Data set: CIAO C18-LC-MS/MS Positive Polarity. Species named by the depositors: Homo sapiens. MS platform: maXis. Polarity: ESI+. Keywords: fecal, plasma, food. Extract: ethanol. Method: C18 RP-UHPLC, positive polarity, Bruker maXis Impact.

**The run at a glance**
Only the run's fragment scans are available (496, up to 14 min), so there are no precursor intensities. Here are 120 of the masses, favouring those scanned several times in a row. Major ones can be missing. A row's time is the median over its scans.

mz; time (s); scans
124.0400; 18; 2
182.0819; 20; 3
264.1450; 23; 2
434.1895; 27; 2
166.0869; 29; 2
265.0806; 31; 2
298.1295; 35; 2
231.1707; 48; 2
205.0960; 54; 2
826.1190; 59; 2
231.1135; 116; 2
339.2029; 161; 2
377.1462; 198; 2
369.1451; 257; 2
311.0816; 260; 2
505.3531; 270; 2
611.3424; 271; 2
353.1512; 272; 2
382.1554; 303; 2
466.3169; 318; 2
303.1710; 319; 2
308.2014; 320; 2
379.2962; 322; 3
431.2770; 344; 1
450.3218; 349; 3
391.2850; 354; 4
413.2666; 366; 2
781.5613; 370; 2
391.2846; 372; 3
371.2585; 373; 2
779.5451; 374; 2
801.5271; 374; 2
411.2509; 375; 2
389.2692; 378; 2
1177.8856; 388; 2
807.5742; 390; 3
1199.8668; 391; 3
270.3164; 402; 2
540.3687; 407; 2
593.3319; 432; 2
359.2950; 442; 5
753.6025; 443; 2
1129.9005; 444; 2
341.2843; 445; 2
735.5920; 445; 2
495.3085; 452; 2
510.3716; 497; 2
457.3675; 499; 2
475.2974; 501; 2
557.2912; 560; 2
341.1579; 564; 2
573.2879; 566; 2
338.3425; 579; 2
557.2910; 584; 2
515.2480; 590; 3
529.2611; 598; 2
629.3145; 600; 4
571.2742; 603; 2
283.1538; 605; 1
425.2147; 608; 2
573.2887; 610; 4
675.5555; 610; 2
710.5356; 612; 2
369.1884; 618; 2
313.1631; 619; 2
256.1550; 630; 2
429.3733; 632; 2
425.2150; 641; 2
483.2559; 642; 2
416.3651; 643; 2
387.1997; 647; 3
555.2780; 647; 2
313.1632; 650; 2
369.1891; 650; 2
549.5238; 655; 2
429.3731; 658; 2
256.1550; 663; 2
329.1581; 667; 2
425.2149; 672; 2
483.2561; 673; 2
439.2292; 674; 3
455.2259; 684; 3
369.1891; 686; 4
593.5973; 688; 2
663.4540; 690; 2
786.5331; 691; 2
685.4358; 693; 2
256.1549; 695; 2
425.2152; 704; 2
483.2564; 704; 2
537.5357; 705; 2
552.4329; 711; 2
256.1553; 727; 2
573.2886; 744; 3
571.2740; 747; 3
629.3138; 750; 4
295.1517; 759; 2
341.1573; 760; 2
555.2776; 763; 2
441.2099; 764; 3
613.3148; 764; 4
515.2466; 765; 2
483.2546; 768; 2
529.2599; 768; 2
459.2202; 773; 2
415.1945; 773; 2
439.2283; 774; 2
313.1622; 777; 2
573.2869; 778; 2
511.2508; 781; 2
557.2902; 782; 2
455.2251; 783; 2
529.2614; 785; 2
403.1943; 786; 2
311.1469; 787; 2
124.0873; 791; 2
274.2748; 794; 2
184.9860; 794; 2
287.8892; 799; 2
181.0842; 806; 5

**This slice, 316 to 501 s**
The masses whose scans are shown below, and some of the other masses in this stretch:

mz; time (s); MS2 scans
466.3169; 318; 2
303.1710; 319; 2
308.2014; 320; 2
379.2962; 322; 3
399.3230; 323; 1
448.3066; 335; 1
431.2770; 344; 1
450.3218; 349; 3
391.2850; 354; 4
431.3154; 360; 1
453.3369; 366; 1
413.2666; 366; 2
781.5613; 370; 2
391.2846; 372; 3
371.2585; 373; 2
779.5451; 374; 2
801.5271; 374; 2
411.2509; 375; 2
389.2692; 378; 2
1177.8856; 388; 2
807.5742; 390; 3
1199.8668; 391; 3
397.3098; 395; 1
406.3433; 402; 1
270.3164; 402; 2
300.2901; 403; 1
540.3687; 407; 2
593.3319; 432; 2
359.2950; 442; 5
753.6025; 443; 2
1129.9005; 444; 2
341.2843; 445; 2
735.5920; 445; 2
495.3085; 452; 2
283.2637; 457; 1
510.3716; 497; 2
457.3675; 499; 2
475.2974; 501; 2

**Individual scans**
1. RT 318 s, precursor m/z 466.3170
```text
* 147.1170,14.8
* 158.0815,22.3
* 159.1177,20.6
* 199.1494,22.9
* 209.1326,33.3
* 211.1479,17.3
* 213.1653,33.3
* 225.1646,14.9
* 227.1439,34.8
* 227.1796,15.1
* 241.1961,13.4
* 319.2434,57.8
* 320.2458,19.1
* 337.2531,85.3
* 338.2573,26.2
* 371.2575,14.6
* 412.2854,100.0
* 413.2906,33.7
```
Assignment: glycocholic acid, C26H43NO6, [M+H]+, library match (level 2). SMILES CC(CCC(=O)NCC(=O)O)C1CCC2C3C(O)CC4CC(O)CCC4(C)C3CC(O)C12C. (Lipids and lipid-like molecules > Steroids and steroid derivatives).
Peak formulas, by exact mass:
  412.2854 C26H38NO3+ loss of 3 H2O
  337.2531 C24H33O+
  319.2434 C24H31+
  241.1961 C18H25+
  227.1796 C17H23+
  227.1439 C16H19O+
  225.1646 C17H21+
  213.1653 C16H21+
  211.1479 C16H19+
  209.1326 C16H17+
  199.1494 C15H19+
  159.1177 C12H15+
  158.0815 C7H12NO3+ (*C(C)CCC(=O)NCC(=O)O)
  147.1170 C11H15+

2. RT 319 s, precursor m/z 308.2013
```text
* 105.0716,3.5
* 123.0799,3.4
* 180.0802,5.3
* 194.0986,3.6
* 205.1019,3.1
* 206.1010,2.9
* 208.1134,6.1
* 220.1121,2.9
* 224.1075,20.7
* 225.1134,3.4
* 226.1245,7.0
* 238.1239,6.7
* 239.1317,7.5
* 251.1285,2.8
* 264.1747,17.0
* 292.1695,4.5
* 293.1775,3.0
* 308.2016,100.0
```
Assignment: Ion formula C21H26NO+; adduct and structure open.
Peak formulas, by exact mass:
  308.2016 C21H26NO+ (precursor)
  293.1775 C20H23NO+•
  292.1695 C20H22NO+ loss of CH4
  264.1747 C19H22N+ loss of C2H4O
  239.1317 C16H17NO+•
  238.1239 C16H16NO+ loss of C5H10
  226.1245 C15H16NO+ loss of C6H10
  224.1075 C15H14NO+ loss of C6H12
  220.1121 C16H14N+ loss of C5H12O
  208.1134 C15H14N+
  205.1019 C16H13+

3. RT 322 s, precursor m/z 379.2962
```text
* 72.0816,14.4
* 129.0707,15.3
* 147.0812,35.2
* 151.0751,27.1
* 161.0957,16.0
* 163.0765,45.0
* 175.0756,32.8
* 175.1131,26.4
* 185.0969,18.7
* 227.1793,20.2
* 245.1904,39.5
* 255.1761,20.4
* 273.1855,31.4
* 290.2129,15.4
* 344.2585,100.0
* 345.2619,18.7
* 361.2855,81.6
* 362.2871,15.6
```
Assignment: Tentative composition C22H39N2O3+.
Peak formulas, by exact mass:
  361.2855 C22H37N2O2+ loss of H2O
  344.2585 C22H34NO2+ loss of H2O + NH3
  290.2129 C18H28NO2+ loss of C4H11NO
  245.1904 C17H25O+
  185.0969 C13H13O+
  175.1131 C12H15O+
  175.0756 C11H11O2+
  163.0765 C10H11O2+
  151.0751 C9H11O2+
  147.0812 C10H11O+
  129.0707 C10H9+
  72.0816 C4H10N+

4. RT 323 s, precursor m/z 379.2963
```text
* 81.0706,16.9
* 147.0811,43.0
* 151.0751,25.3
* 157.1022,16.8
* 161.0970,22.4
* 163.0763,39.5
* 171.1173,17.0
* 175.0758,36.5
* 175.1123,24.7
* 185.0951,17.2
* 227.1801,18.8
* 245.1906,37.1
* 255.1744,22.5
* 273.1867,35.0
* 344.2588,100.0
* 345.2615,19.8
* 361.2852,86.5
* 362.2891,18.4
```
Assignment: Tentative composition C22H39N2O3+.
Peak formulas, by exact mass:
  361.2852 C22H37N2O2+ loss of H2O
  344.2588 C22H34NO2+ loss of H2O + NH3
  245.1906 C17H25O+
  175.1123 C12H15O+
  175.0758 C11H11O2+
  171.1173 C13H15+
  163.0763 C10H11O2+
  161.0970 C11H13O+
  157.1022 C12H13+
  151.0751 C9H11O2+
  147.0811 C10H11O+
  81.0706 C6H9+

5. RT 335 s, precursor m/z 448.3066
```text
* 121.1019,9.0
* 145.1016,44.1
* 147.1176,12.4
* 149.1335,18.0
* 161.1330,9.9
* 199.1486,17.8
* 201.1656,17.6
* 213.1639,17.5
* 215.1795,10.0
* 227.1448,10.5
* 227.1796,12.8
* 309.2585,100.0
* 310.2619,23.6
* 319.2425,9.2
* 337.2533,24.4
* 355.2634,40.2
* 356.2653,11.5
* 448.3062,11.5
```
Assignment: Ion formula C26H42NO5+; adduct and structure open. Likely class: Steroids and steroid derivatives.
Peak formulas, by exact mass:
  448.3062 C26H42NO5+ (precursor)
  355.2634 C24H35O2+ loss of C2H7NO3
  337.2533 C24H33O+
  319.2425 C24H31+
  309.2585 C23H33+
  227.1796 C17H23+
  227.1448 C16H19O+
  215.1795 C16H23+
  213.1639 C16H21+
  201.1656 C15H21+
  199.1486 C15H19+
  161.1330 C12H17+
  149.1335 C11H17+
  147.1176 C11H15+
  145.1016 C11H13+

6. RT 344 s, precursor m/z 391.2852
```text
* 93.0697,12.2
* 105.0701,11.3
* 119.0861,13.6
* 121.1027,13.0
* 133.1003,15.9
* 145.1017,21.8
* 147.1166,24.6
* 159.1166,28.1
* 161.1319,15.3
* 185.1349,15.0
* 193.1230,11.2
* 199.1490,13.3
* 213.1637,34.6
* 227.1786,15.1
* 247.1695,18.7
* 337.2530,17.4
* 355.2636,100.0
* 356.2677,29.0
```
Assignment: Ion formula C24H39O4+; adduct and structure open. Likely class: Steroids and steroid derivatives.
Peak formulas, by exact mass:
  355.2636 C24H35O2+ loss of 2 H2O
  337.2530 C24H33O+ loss of 3 H2O
  247.1695 C16H23O2+
  213.1637 C16H21+
  199.1490 C15H19+
  193.1230 C12H17O2+
  159.1166 C12H15+
  147.1166 C11H15+
  145.1017 C11H13+
  119.0861 C9H11+
  105.0701 C8H9+
  93.0697 C7H9+

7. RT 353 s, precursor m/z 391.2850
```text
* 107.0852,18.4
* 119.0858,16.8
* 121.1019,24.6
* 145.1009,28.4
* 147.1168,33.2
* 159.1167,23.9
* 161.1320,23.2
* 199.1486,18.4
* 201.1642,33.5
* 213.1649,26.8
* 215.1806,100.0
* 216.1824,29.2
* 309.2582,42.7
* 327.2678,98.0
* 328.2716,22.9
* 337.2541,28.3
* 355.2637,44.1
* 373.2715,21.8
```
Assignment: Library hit: 12-Ketolithocholic acid; C24H38O4; [M+H]+; CC(CCC(=O)O)C1CCC2C3CCC4CC(O)CCC4(C)C3CC(=O)C12C. Belongs to Lipids and lipid-like molecules > Steroids and steroid derivatives.
Peak formulas, by exact mass:
  355.2637 C24H35O2+ loss of 2 H2O
  337.2541 C24H33O+ loss of 3 H2O
  327.2678 C23H35O+ loss of CH2O2 + H2O
  309.2582 C23H33+
  215.1806 C16H23+
  213.1649 C16H21+
  201.1642 C15H21+
  199.1486 C15H19+
  159.1167 C12H15+
  147.1168 C11H15+
  145.1009 C11H13+
  119.0858 C9H11+
  107.0852 C8H11+

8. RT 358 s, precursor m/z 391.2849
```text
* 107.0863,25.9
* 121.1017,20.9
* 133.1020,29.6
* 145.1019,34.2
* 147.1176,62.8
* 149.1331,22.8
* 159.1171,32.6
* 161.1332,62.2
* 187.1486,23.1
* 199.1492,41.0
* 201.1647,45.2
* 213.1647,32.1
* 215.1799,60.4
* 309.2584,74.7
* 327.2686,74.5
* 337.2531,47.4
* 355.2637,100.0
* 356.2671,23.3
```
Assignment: [M+H]+, C24H38O4, CC(CCC(=O)O)C1CCC2C3CCC4CC(O)CCC4(C)C3CC(=O)C12C, 12-Ketolithocholic acid [level 2].
Peak formulas, by exact mass:
  355.2637 C24H35O2+ loss of 2 H2O
  337.2531 C24H33O+ loss of 3 H2O
  327.2686 C23H35O+ loss of CH2O2 + H2O
  309.2584 C23H33+
  215.1799 C16H23+
  213.1647 C16H21+
  201.1647 C15H21+
  199.1492 C15H19+
  187.1486 C14H19+
  161.1332 C12H17+
  159.1171 C12H15+
  149.1331 C11H17+
  147.1176 C11H15+
  145.1019 C11H13+
  133.1020 C10H13+
  107.0863 C8H11+

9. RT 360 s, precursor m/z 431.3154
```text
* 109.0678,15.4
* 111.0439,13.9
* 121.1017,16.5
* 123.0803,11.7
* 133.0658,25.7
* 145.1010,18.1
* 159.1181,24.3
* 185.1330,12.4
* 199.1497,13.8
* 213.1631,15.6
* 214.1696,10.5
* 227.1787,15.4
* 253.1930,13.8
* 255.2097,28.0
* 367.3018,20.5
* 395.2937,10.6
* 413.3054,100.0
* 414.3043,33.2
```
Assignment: Ion formula C27H43O4+; adduct and structure open.
Peak formulas, by exact mass:
  413.3054 C27H41O3+ loss of H2O
  367.3018 C26H39O+ loss of CH2O2 + H2O
  199.1497 C15H19+
  185.1330 C14H17+
  159.1181 C12H15+
  145.1010 C11H13+
  133.0658 C9H9O+
  111.0439 C6H7O2+

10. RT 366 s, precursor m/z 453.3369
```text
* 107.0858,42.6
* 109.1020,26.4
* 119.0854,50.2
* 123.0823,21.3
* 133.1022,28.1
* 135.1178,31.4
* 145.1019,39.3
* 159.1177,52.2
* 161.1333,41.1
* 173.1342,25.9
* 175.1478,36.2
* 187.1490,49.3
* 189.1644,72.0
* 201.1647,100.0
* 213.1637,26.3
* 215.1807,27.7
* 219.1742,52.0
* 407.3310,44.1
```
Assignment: Ion formula C30H45O3+; adduct and structure open.
Peak formulas, by exact mass:
  407.3310 C29H43O+ loss of CH2O2
  219.1742 C15H23O+
  215.1807 C16H23+
  213.1637 C16H21+
  201.1647 C15H21+
  189.1644 C14H21+
  187.1490 C14H19+
  173.1342 C13H17+
  161.1333 C12H17+
  159.1177 C12H15+
  145.1019 C11H13+
  135.1178 C10H15+
  133.1022 C10H13+
  119.0854 C9H11+
  109.1020 C8H13+
  107.0858 C8H11+

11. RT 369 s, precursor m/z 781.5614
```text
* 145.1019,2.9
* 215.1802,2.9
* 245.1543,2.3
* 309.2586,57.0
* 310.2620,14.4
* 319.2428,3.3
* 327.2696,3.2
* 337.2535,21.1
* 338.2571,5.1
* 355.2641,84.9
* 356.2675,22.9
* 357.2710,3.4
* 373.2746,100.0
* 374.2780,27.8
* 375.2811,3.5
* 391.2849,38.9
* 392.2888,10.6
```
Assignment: Ion formula C48H77O8+; adduct and structure open. Likely class: Steroids and steroid derivatives.
Peak formulas, by exact mass:
  391.2849 C24H39O4+
  373.2746 C24H37O3+
  355.2641 C24H35O2+
  337.2535 C24H33O+
  309.2586 C23H33+

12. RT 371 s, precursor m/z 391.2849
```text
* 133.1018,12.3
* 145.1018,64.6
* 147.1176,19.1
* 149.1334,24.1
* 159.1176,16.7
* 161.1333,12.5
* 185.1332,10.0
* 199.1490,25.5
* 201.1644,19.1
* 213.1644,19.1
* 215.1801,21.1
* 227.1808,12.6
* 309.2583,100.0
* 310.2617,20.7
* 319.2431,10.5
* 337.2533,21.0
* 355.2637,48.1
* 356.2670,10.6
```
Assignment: Level 2: 12-Ketolithocholic acid | C24H38O4 | [M+H]+ | CC(CCC(=O)O)C1CCC2C3CCC4CC(O)CCC4(C)C3CC(=O)C12C. Class: Lipids and lipid-like molecules > Steroids and steroid derivatives.
Peak formulas, by exact mass:
  355.2637 C24H35O2+ loss of 2 H2O
  337.2533 C24H33O+ loss of 3 H2O
  319.2431 C24H31+
  309.2583 C23H33+
  227.1808 C17H23+
  215.1801 C16H23+
  213.1644 C16H21+
  201.1644 C15H21+
  199.1490 C15H19+
  185.1332 C14H17+
  161.1333 C12H17+
  159.1176 C12H15+
  149.1334 C11H17+
  147.1176 C11H15+
  145.1018 C11H13+
  133.1018 C10H13+

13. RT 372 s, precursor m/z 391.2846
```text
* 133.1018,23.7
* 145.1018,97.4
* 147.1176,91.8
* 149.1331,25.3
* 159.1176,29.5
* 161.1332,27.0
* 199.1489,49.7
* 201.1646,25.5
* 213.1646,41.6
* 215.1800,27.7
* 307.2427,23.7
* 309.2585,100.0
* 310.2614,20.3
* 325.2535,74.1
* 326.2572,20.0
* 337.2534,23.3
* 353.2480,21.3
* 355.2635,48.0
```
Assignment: [M+H]+ of C24H38O4. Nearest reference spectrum 12-Ketolithocholic acid, CC(CCC(=O)O)C1CCC2C3CCC4CC(O)CCC4(C)C3CC(=O)C12C; the fit is partial, so an isomer is as likely.
Peak formulas, by exact mass:
  355.2635 C24H35O2+ loss of 2 H2O
  337.2534 C24H33O+ loss of 3 H2O
  309.2585 C23H33+
  215.1800 C16H23+
  213.1646 C16H21+
  201.1646 C15H21+
  199.1489 C15H19+
  161.1332 C12H17+
  159.1176 C12H15+
  149.1331 C11H17+
  147.1176 C11H15+
  145.1018 C11H13+
  133.1018 C10H13+

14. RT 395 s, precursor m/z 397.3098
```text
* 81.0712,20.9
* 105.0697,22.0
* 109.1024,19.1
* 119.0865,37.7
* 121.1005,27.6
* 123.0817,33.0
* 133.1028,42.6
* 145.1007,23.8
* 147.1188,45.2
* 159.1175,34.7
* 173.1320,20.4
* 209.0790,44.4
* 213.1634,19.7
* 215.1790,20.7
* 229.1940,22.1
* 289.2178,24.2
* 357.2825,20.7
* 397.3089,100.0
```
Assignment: By mass alone: 159.1175 C12H15+, 119.0865 C9H11+, 109.1024 C8H13+, 105.0697 C8H9+. No formula scored well. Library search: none.

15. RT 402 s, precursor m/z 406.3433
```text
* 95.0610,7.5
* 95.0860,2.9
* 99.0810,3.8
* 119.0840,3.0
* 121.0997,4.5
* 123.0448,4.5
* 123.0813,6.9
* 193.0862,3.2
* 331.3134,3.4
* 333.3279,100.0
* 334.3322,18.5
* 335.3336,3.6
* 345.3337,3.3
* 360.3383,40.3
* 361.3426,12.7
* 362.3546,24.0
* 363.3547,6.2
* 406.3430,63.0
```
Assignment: Ion C24H44N3O2+, likely [M+H]+ of C24H43N3O2; structure open. Likely class: Carboxylic acids and derivatives.
Peak formulas, by exact mass:
  406.3430 C24H44N3O2+ (precursor)
  362.3546 C23H44N3+ loss of CO2
  360.3383 C23H42N3+ loss of CH2O2
  333.3279 C22H41N2+ loss of C2H3NO2
  95.0610 C5H7N2+

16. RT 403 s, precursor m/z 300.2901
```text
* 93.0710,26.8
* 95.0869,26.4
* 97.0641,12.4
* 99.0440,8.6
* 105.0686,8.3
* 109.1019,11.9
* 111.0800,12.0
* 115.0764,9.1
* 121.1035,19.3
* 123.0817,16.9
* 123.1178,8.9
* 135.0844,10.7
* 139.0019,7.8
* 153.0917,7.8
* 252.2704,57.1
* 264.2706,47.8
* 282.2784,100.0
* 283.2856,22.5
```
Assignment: Tentatively the lipid SPB 18:1;O2 (C18H37NO2, [M+H]+).
Peak formulas, by exact mass:
  264.2706 C18H34N+ loss of 2 H2O
  252.2704 C17H34N+ loss of CH4O2
  123.1178 C9H15+
  115.0764 C6H11O2+
  111.0800 C7H11O+
  109.1019 C8H13+
  99.0440 C5H7O2+
  95.0869 C7H11+
  93.0710 C7H9+

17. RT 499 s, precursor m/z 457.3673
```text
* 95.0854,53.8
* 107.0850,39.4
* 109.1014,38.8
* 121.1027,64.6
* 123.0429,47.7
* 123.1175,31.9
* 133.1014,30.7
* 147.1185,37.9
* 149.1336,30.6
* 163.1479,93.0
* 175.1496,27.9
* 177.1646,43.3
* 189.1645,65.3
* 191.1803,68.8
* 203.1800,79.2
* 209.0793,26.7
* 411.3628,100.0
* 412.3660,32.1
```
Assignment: Ion C30H49O3+, likely [M+H]+ of C30H48O3; structure open.
Peak formulas, by exact mass:
  411.3628 C29H47O+ loss of CH2O2
  203.1800 C15H23+
  191.1803 C14H23+
  189.1645 C14H21+
  177.1646 C13H21+
  175.1496 C13H19+
  163.1479 C12H19+
  149.1336 C11H17+
  133.1014 C10H13+
  123.1175 C9H15+
  109.1014 C8H13+
  95.0854 C7H11+

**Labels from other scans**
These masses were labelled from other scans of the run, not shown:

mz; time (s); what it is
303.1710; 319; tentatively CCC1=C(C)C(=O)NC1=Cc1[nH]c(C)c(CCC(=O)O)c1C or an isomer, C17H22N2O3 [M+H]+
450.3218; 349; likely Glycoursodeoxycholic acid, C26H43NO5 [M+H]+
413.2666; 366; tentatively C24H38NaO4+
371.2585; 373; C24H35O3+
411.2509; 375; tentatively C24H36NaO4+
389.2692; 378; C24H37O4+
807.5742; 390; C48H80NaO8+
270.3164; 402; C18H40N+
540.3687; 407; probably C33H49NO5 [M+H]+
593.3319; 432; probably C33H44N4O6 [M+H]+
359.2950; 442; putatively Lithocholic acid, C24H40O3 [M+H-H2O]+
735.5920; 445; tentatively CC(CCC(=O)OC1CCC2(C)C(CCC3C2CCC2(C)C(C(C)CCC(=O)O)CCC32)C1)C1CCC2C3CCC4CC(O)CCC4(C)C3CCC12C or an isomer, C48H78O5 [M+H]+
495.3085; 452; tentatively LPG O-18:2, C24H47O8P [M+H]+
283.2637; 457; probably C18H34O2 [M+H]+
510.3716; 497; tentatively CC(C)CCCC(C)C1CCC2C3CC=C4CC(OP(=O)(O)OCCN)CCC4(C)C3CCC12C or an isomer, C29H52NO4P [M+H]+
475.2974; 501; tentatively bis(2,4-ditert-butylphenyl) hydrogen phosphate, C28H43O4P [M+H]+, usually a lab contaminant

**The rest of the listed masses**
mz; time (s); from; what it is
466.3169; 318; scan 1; putatively glycocholic acid, C26H43NO6 [M+H]+
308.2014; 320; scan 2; C21H26NO+
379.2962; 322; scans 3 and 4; tentatively C22H39N2O3+
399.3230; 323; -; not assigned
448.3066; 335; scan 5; C26H42NO5+
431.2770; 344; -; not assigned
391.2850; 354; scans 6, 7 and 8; putatively 12-Ketolithocholic acid, C24H38O4 [M+H]+
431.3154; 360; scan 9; C27H43O4+
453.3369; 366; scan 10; C30H45O3+
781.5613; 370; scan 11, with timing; probably [2M+H]+ of the molecule that gives 391.2846 (putatively 12-Ketolithocholic acid)
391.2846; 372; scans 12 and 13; putatively 12-Ketolithocholic acid, C24H38O4 [M+H]+
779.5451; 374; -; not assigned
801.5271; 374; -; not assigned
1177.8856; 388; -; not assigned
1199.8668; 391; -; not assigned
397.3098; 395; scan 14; not assigned
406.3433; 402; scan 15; probably C24H43N3O2 [M+H]+
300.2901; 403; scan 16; tentatively SPB 18:1;O2, C18H37NO2 [M+H]+
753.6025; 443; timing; probably [2M+H]+ of the molecule that gives 359.2950 (putatively Lithocholic acid)
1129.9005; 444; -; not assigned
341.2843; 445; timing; probably [M+H-2H2O]+ of the molecule that gives 359.2950 (putatively Lithocholic acid)
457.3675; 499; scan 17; probably C30H48O3 [M+H]+

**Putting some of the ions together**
- At 372 s, 2 masses probably come from one molecule, putatively 12-Ketolithocholic acid (C24H38O4): 391.2846 [M+H]+ and 781.5613 [2M+H]+.
- At 442 s, 3 masses probably come from one molecule, putatively Lithocholic acid (C24H40O3): 359.2950 [M+H-H2O]+, 341.2843 [M+H-2H2O]+ and 753.6025 [2M+H]+.